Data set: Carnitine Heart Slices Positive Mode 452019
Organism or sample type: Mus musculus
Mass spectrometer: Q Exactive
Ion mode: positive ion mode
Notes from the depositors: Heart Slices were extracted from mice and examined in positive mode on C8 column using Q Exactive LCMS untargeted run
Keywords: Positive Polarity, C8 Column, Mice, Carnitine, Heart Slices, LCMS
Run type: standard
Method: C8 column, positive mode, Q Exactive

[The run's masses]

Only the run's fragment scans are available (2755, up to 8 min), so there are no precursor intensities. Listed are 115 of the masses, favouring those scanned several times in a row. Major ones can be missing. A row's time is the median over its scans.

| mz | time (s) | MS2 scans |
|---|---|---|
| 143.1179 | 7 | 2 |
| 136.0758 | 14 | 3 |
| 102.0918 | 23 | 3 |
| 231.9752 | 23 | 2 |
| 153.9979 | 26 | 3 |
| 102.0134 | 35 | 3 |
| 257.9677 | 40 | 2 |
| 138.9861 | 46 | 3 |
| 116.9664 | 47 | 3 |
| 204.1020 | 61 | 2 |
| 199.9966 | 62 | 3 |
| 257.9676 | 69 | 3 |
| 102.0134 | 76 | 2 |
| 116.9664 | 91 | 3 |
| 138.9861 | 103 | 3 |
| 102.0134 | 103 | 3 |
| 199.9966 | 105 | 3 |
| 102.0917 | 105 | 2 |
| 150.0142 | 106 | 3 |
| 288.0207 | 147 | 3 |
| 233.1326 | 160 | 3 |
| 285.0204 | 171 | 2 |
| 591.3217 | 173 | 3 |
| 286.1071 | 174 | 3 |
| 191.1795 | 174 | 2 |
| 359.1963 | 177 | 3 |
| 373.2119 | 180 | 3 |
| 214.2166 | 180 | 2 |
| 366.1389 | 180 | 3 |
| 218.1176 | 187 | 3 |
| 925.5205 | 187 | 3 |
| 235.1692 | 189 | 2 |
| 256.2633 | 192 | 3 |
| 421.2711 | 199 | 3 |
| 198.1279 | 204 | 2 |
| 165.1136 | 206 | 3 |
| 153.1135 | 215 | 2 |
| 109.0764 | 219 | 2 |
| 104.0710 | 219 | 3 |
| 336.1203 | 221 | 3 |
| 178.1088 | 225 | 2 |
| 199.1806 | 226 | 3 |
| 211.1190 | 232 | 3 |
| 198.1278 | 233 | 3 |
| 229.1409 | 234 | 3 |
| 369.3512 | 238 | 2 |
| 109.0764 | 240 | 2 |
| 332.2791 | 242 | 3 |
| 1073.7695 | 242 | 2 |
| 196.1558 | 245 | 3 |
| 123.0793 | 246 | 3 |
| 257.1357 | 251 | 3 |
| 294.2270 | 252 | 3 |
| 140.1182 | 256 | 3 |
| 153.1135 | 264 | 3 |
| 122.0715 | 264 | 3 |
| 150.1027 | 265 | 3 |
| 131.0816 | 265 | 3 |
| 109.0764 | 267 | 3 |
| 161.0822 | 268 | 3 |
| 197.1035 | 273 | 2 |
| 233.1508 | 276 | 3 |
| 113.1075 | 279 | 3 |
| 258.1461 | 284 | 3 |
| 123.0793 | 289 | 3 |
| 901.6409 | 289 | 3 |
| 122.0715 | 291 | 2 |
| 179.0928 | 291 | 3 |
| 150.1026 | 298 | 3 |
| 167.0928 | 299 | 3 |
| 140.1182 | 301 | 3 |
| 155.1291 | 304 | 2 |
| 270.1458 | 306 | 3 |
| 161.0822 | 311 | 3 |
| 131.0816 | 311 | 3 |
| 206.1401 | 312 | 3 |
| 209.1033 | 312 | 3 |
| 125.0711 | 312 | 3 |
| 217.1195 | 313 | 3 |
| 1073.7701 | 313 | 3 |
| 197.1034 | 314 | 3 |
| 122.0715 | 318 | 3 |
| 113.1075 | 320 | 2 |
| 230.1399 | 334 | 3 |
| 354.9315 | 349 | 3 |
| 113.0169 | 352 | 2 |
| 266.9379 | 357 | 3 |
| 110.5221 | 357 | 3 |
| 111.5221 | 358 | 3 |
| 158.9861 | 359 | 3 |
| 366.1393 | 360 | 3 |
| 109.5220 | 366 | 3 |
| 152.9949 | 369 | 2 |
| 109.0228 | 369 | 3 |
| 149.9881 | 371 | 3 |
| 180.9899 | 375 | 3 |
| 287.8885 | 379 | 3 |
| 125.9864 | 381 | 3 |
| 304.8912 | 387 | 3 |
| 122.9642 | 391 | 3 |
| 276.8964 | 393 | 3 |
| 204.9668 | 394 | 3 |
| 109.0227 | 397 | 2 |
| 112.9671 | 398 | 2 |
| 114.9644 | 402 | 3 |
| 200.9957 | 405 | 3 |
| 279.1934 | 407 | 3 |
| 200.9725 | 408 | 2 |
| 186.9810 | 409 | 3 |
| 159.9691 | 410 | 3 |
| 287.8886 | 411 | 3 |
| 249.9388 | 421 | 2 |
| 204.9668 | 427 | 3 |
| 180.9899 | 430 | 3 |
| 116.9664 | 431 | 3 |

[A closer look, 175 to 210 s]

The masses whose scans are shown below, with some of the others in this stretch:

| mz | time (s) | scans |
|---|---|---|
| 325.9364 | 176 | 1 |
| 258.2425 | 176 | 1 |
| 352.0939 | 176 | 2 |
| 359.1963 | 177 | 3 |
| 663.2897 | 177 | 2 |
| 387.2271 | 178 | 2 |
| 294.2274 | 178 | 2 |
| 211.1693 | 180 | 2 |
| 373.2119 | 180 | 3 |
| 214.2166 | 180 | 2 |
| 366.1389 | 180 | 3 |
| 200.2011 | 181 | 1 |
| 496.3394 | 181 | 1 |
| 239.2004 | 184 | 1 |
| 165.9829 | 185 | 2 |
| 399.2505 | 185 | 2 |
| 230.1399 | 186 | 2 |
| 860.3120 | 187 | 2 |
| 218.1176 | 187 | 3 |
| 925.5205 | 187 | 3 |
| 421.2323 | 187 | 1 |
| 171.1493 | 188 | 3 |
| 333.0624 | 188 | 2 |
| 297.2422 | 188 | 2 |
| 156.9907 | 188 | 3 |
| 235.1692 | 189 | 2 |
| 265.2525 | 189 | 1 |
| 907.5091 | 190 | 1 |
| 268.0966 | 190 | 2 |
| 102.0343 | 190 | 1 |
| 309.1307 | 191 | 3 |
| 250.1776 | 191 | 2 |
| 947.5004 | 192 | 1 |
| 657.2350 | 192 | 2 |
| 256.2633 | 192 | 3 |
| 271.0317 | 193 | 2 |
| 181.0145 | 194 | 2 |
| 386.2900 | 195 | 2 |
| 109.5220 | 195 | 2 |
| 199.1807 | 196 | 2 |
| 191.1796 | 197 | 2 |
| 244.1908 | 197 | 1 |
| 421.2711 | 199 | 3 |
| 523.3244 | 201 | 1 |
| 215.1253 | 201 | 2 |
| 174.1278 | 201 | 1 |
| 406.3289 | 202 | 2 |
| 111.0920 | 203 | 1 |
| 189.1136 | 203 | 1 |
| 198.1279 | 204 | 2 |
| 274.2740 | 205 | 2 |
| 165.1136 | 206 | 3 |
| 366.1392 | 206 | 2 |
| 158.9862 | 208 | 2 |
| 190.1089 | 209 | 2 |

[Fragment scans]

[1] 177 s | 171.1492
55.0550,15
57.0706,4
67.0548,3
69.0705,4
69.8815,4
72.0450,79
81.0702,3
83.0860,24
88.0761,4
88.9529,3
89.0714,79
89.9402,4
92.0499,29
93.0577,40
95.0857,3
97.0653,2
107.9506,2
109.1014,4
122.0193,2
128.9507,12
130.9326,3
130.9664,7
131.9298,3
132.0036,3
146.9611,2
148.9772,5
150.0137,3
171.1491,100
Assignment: Ion C9H19N2O+, likely [M+H]+ of C9H18N2O; structure open. (p = 0.87).
Possible structures for C9H18N2O [M+H]+ (probability): 3-Cyclohexyl-1,1-dimethylurea, CN(C)C(=O)NC1CCCCC1: 0.35 | none of these: 0.65
Peak assignments: m/z 55.0550 C4H7+ | m/z 57.0706 C4H9+ | m/z 69.0705 C5H9+ | m/z 72.0450 C3H6NO+ | m/z 83.0860 C6H11+ | m/z 88.0761 C4H10NO+ | m/z 89.0714 C3H9N2O+ | m/z 92.0499 C6H6N+ | m/z 93.0577 C6H7N+• | m/z 109.1014 C8H13+ | m/z 171.1491 C9H19N2O+ (precursor)

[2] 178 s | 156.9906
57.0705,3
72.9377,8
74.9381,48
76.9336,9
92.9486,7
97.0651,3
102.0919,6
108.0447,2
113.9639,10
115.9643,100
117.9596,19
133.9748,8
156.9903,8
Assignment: Likely inorganic or metal-containing ion. (p = 0.80)

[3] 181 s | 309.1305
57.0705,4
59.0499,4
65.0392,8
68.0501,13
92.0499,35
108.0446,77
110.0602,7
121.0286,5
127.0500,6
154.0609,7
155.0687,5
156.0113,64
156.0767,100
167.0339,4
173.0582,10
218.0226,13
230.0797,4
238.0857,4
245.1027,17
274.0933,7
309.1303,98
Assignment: Best ion formula, uncertain: C14H22NaO6+. This ion alone may not settle the call.

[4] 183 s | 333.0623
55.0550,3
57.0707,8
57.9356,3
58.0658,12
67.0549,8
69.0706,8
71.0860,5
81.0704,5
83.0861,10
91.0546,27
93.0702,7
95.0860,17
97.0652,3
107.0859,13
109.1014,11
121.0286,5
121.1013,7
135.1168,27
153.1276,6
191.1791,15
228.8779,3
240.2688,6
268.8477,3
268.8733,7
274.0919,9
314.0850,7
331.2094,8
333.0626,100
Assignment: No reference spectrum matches. No formula scored well. Fragments with one fitting formula: 135.1168 C10H15+, 121.1013 C9H13+, 109.1014 C8H13+, 107.0859 C8H11+, 97.0652 C6H9O+, 95.0860 C7H11+, 93.0702 C7H9+, 91.0546 C7H7+, 71.0860 C5H11+.

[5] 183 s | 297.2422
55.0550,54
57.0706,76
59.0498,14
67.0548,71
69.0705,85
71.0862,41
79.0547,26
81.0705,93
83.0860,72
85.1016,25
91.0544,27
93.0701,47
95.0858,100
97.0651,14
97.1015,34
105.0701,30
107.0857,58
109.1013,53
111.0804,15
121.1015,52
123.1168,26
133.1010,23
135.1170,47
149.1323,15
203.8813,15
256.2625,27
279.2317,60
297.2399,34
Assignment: Tentatively the lipid FA 18:1;O2 (C18H34O4, [M+H-H2O]+). (p = 0.53).
Peak assignments: m/z 55.0550 C4H7+ | m/z 57.0706 C4H9+ | m/z 59.0498 C3H7O+ | m/z 67.0548 C5H7+ | m/z 69.0705 C5H9+ | m/z 71.0862 C5H11+ | m/z 79.0547 C6H7+ | m/z 81.0705 C6H9+ | m/z 83.0860 C6H11+ | m/z 85.1016 C6H13+ | m/z 91.0544 C7H7+ | m/z 93.0701 C7H9+ | m/z 95.0858 C7H11+ | m/z 97.0651 C6H9O+ | m/z 97.1015 C7H13+ | m/z 105.0701 C8H9+ | m/z 107.0857 C8H11+ | m/z 109.1013 C8H13+ | m/z 111.0804 C7H11O+ | m/z 121.1015 C9H13+ | m/z 123.1168 C9H15+ | m/z 133.1010 C10H13+ | m/z 135.1170 C10H15+ | m/z 149.1323 C11H17+ | m/z 279.2317 C18H31O2+ | m/z 297.2399 C18H33O3+ (precursor)

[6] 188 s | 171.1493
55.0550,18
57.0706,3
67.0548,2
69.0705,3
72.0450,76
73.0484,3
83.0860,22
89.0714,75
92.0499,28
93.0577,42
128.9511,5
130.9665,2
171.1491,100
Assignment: Ion C9H19N2O+, likely [M+H]+ of C9H18N2O; structure open. (p = 0.89).
Possible structures for C9H18N2O [M+H]+ (probability): 3-Cyclohexyl-1,1-dimethylurea, CN(C)C(=O)NC1CCCCC1: 0.36 | none of these: 0.64
Peak assignments: m/z 55.0550 C4H7+ | m/z 69.0705 C5H9+ | m/z 72.0450 C3H6NO+ | m/z 83.0860 C6H11+ | m/z 89.0714 C3H9N2O+ | m/z 92.0499 C6H6N+ | m/z 93.0577 C6H7N+• | m/z 171.1491 C9H19N2O+ (precursor)

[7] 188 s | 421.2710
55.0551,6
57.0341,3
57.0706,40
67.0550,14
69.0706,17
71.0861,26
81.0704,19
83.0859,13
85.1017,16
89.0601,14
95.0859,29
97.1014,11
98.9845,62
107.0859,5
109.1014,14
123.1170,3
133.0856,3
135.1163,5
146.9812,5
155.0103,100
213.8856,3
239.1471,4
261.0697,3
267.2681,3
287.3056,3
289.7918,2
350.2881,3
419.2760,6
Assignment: Best ion formula, uncertain: C21H42O6P+. (p = 0.74).
Possible structures for C21H41O6P [M+H]+ (probability): CPA(18:0/0:0), CCCCCCCCCCCCCCCCCC(=O)OCC1COP(=O)(O)O1: 0.41 | none of these: 0.59
Peak assignments: m/z 55.0551 C4H7+ | m/z 57.0706 C4H9+ | m/z 67.0550 C5H7+ | m/z 69.0706 C5H9+ | m/z 71.0861 C5H11+ | m/z 81.0704 C6H9+ | m/z 83.0859 C6H11+ | m/z 85.1017 C6H13+ | m/z 95.0859 C7H11+ | m/z 97.1014 C7H13+ | m/z 98.9845 H4O4P+ | m/z 107.0859 C8H11+ | m/z 109.1014 C8H13+ | m/z 135.1163 C10H15+ | m/z 155.0103 C3H8O5P+

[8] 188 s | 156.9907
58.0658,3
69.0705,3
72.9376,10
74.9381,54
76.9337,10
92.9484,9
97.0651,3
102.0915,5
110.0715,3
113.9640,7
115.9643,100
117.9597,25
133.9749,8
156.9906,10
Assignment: Likely inorganic or metal-containing ion. (p = 0.80)

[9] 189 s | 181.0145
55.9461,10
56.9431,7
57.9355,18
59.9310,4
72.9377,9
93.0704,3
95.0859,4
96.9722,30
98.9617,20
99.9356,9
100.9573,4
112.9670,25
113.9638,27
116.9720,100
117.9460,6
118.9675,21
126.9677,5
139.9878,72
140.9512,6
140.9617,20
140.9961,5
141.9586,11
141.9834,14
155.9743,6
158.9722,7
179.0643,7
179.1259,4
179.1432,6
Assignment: Likely inorganic or metal-containing ion. (p = 0.80)

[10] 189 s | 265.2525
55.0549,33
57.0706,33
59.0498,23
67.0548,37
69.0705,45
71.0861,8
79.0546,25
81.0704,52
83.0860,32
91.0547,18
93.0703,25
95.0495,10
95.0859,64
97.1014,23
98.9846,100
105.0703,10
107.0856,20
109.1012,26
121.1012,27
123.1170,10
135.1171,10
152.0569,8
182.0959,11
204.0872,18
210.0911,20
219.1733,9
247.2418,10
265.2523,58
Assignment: Ion C18H33O+, likely [M+H]+ of C18H32O; structure open. (p = 0.72).
Possible structures for C18H32O [M+H]+ (probability): C#CC(O)C=CCCCCCCCCCCCCC (in silico): 0.11 | 1-ethynylcyclohexadecan-1-ol, C#CC1(O)CCCCCCCCCCCCCCC1: 0.05 | C#CC=CC(O)CCCCCCCCCCCCC (in silico): 0.04 | none of these: 0.80
Peak assignments: m/z 55.0549 C4H7+ | m/z 57.0706 C4H9+ | m/z 59.0498 C3H7O+ | m/z 67.0548 C5H7+ | m/z 69.0705 C5H9+ | m/z 71.0861 C5H11+ | m/z 79.0546 C6H7+ | m/z 81.0704 C6H9+ | m/z 83.0860 C6H11+ | m/z 91.0547 C7H7+ | m/z 93.0703 C7H9+ | m/z 95.0495 C6H7O+ | m/z 95.0859 C7H11+ | m/z 97.1014 C7H13+ | m/z 105.0703 C8H9+ | m/z 107.0856 C8H11+ | m/z 109.1012 C8H13+ | m/z 121.1012 C9H13+ | m/z 123.1170 C9H15+ | m/z 135.1171 C10H15+ | m/z 247.2418 C18H31+ | m/z 265.2523 C18H33O+ (precursor)

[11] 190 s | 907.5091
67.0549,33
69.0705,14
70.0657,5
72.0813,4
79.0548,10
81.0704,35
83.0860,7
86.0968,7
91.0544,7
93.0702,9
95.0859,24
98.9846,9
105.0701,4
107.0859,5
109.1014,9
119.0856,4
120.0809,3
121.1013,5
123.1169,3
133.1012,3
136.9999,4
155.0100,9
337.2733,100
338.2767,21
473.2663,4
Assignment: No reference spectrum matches. No formula scored well. Fragments with one fitting formula: 121.1013 C9H13+, 109.1014 C8H13+, 107.0859 C8H11+, 95.0859 C7H11+, 93.0702 C7H9+, 91.0544 C7H7+, 86.0968 C5H12N+, 83.0860 C6H11+.

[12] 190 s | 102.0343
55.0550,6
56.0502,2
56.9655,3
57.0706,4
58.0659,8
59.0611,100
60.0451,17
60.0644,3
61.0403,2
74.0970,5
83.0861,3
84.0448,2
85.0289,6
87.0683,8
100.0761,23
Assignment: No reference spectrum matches. No formula scored well.

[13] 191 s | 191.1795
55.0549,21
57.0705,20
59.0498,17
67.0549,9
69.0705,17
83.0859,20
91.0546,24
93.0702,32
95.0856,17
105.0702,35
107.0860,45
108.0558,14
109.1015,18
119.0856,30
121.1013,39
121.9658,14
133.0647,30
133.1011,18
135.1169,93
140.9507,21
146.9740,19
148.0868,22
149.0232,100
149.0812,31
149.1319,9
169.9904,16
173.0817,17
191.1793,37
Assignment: Composition C14H23+; not identified further. (p = 1.00).
Peak assignments: m/z 55.0549 C4H7+ | m/z 57.0705 C4H9+ | m/z 67.0549 C5H7+ | m/z 69.0705 C5H9+ | m/z 83.0859 C6H11+ | m/z 91.0546 C7H7+ | m/z 93.0702 C7H9+ | m/z 95.0856 C7H11+ | m/z 105.0702 C8H9+ | m/z 107.0860 C8H11+ | m/z 109.1015 C8H13+ | m/z 119.0856 C9H11+ | m/z 121.1013 C9H13+ | m/z 133.1011 C10H13+ | m/z 135.1169 C10H15+ | m/z 149.1319 C11H17+ | m/z 191.1793 C14H23+ (precursor)

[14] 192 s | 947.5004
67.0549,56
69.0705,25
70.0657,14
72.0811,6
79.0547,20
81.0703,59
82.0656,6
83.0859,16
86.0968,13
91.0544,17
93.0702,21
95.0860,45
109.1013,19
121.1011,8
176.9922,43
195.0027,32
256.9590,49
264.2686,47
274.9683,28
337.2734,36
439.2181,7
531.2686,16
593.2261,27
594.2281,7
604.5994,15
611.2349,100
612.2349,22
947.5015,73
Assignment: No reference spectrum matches. No formula scored well. Fragments with one fitting formula: 121.1011 C9H13+, 109.1013 C8H13+, 95.0860 C7H11+, 93.0702 C7H9+, 91.0544 C7H7+, 86.0968 C5H12N+, 83.0859 C6H11+, 82.0656 C5H8N+, 81.0703 C6H9+, 79.0547 C6H7+, 72.0811 C4H10N+.

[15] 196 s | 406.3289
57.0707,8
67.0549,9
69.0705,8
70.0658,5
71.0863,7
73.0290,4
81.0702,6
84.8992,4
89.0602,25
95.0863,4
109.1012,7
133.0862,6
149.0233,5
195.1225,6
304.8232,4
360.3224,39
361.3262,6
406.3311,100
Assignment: Best ion formula, uncertain: C23H45NNaO3+. This ion alone may not settle the call. (p = 0.82).
Peak assignments: m/z 57.0707 C4H9+ | m/z 67.0549 C5H7+ | m/z 69.0705 C5H9+ | m/z 70.0658 C4H8N+ | m/z 71.0863 C5H11+ | m/z 73.0290 C3H5O2+ | m/z 81.0702 C6H9+ | m/z 95.0863 C7H11+ | m/z 109.1012 C8H13+ | m/z 406.3311 C23H45NNaO3+ (precursor)

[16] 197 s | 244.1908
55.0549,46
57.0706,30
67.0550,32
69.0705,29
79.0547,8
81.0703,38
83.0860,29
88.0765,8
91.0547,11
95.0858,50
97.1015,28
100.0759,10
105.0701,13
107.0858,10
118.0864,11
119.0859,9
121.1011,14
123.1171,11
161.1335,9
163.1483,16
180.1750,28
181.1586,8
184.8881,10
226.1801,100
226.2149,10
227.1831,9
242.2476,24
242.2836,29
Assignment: Ion C13H26NO3+, likely [M+H]+ of C13H25NO3; structure open. (p = 0.87). Class: Fatty Acyls.
Possible structures for C13H25NO3 [M+H]+ (probability): 13-amino-13-oxotridecanoic acid, NC(=O)CCCCCCCCCCCC(=O)O (in silico): 0.10 | none of these: 0.90
Peak assignments: m/z 55.0549 C4H7+ | m/z 57.0706 C4H9+ | m/z 67.0550 C5H7+ | m/z 69.0705 C5H9+ | m/z 79.0547 C6H7+ | m/z 81.0703 C6H9+ | m/z 83.0860 C6H11+ | m/z 88.0765 C4H10NO+ | m/z 91.0547 C7H7+ | m/z 95.0858 C7H11+ | m/z 97.1015 C7H13+ | m/z 100.0759 C5H10NO+ | m/z 105.0701 C8H9+ | m/z 107.0858 C8H11+ | m/z 118.0864 C5H12NO2+ | m/z 119.0859 C9H11+ | m/z 121.1011 C9H13+ | m/z 123.1171 C9H15+ | m/z 161.1335 C12H17+ | m/z 163.1483 C12H19+ | m/z 180.1750 C12H22N+ | m/z 181.1586 C12H21O+ | m/z 226.1801 C13H24NO2+

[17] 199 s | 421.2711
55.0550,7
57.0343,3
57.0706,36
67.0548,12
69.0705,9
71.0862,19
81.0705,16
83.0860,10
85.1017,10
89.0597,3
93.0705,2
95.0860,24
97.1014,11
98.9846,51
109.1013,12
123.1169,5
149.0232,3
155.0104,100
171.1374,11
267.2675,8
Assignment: Best ion formula, uncertain: C21H42O6P+. (p = 0.74).
Possible structures for C21H41O6P [M+H]+ (probability): CPA(18:0/0:0), CCCCCCCCCCCCCCCCCC(=O)OCC1COP(=O)(O)O1: 0.41 | none of these: 0.59
Peak assignments: m/z 55.0550 C4H7+ | m/z 57.0706 C4H9+ | m/z 67.0548 C5H7+ | m/z 69.0705 C5H9+ | m/z 71.0862 C5H11+ | m/z 81.0705 C6H9+ | m/z 83.0860 C6H11+ | m/z 85.1017 C6H13+ | m/z 95.0860 C7H11+ | m/z 97.1014 C7H13+ | m/z 98.9846 H4O4P+ | m/z 109.1013 C8H13+ | m/z 123.1169 C9H15+ | m/z 155.0104 C3H8O5P+ | m/z 171.1374 C10H19O2+ | m/z 267.2675 C18H35O+

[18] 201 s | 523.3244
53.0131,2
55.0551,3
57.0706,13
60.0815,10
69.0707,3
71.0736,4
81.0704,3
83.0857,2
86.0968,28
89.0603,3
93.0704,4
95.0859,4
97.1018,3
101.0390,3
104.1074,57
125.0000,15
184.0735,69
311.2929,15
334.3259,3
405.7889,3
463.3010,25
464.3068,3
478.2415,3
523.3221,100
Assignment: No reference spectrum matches. No formula scored well. Fragments with one fitting formula: 104.1074 C5H14NO+, 95.0859 C7H11+, 93.0704 C7H9+, 86.0968 C5H12N+.

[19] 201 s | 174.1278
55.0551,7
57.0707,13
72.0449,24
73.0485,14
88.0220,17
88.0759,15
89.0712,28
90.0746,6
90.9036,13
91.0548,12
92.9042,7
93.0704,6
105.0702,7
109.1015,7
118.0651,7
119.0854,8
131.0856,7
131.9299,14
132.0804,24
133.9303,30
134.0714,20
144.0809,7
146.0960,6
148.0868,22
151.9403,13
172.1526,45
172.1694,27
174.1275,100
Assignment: Best ion formula, uncertain: C12H16N+.

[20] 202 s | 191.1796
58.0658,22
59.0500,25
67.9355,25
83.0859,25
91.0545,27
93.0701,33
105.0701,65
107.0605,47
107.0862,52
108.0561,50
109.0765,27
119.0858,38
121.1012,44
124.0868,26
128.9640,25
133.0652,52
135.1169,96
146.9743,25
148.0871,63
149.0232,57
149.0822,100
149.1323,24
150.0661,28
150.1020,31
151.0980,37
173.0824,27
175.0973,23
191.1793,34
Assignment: Composition C14H23+; not identified further.

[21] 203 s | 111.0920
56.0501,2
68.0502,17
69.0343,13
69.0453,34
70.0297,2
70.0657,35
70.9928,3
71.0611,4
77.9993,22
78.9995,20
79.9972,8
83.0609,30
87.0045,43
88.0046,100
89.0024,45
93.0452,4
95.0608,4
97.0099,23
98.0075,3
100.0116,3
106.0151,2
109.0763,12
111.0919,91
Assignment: Composition C6H11N2+; not identified further. This scan alone may not settle the call.

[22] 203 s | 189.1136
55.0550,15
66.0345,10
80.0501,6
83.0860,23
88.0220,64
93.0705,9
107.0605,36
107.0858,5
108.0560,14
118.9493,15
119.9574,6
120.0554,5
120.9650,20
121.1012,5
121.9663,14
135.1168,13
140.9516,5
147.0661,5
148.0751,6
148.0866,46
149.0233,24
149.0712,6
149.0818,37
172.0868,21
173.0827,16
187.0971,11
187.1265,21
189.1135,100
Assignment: Best ion formula, uncertain: C10H13N4+. This ion alone may not settle the call. (p = 0.62).
Peak assignments: m/z 55.0550 C4H7+ | m/z 66.0345 C4H4N+ | m/z 80.0501 C5H6N+ | m/z 83.0860 C6H11+ | m/z 93.0705 C7H9+ | m/z 107.0605 C6H7N2+ | m/z 107.0858 C8H11+ | m/z 108.0560 C5H6N3+ | m/z 120.0554 C6H6N3+ | m/z 147.0661 C7H7N4+ | m/z 148.0866 C8H10N3+ | m/z 149.0818 C7H9N4+ | m/z 172.0868 C10H10N3+ | m/z 173.0827 C9H9N4+ | m/z 189.1135 C10H13N4+ (precursor)

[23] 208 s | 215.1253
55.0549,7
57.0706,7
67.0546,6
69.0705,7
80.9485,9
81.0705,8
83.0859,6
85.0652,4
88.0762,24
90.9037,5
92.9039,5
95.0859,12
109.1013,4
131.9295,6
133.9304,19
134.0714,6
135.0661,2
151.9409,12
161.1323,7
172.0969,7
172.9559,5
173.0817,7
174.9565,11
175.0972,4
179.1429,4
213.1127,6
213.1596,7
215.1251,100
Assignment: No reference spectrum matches. No formula scored well. Fragments with one fitting formula: 172.0969 C8H14NO3+, 135.0661 C6H7N4+, 134.0714 C7H8N3+.

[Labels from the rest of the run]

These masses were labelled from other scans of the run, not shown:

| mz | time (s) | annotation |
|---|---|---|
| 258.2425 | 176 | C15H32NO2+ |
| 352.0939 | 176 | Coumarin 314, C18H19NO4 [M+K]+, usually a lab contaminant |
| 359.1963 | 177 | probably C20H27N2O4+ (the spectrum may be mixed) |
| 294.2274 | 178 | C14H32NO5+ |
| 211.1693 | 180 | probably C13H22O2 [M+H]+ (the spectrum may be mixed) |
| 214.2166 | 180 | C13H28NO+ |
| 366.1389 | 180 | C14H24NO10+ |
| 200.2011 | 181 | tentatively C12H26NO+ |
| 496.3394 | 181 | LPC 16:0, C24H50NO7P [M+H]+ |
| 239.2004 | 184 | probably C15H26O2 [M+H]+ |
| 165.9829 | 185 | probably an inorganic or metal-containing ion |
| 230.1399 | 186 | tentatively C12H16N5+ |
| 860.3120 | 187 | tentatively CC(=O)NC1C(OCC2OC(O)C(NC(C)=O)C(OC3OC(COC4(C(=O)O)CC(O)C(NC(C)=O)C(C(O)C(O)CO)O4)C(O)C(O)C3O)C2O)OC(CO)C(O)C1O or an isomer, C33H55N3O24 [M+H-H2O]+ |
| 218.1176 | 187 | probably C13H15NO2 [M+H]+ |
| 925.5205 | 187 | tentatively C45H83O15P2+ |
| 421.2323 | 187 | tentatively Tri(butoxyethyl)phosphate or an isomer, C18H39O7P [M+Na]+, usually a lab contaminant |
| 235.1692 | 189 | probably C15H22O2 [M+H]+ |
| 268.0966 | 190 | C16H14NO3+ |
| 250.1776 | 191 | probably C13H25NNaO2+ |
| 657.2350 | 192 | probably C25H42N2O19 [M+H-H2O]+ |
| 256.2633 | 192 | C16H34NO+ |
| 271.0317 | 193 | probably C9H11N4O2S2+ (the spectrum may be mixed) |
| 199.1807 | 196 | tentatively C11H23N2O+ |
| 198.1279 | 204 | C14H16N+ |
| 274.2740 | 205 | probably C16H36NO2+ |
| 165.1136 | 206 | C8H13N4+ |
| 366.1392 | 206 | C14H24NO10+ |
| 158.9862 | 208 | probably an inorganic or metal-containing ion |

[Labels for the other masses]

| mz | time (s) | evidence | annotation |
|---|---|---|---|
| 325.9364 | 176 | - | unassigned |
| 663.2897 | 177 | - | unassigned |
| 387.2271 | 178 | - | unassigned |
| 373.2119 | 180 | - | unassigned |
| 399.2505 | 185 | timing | probably [M+H]+ of the molecule that gives 421.2323 (tentatively Tri(butoxyethyl)phosphate or an isomer), usually a lab contaminant |
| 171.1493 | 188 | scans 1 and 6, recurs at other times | probably C9H18N2O [M+H]+ (perhaps background, or a peak's tail) |
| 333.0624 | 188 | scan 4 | unassigned |
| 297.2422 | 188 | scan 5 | tentatively FA 18:1;O2, C18H34O4 [M+H-H2O]+ |
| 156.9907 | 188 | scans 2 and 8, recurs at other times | probably an inorganic or metal-containing ion (perhaps background, or a peak's tail) |
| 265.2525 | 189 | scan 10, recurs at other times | probably C18H32O [M+H]+ (perhaps background, or a peak's tail) |
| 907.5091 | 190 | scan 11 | unassigned |
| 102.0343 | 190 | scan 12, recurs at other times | unassigned (perhaps background, or a peak's tail) |
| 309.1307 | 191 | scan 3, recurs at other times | tentatively C14H22NaO6+ (perhaps background, or a peak's tail) |
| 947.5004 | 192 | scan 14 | unassigned |
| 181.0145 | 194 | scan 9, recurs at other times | probably an inorganic or metal-containing ion (perhaps background, or a peak's tail) |
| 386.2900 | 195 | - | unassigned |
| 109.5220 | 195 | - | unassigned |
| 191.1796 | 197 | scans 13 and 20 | C14H23+ |
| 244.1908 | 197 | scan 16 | probably C13H25NO3 [M+H]+ |
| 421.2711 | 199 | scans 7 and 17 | tentatively C21H42O6P+ |
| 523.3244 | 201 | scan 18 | unassigned |
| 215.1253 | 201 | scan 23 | unassigned |
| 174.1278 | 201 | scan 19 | tentatively C12H16N+ |
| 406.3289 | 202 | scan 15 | tentatively C23H45NNaO3+ |
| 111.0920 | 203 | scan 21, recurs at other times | probably C6H11N2+ (perhaps background, or a peak's tail) |
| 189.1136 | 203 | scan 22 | tentatively C10H13N4+ |
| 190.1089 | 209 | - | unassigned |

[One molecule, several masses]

- At 187 s, 2 masses probably come from one molecule, tentatively Tri(butoxyethyl)phosphate or an isomer (C18H39O7P), usually a lab contaminant: 421.2323 [M+Na]+ and 399.2505 [M+H]+.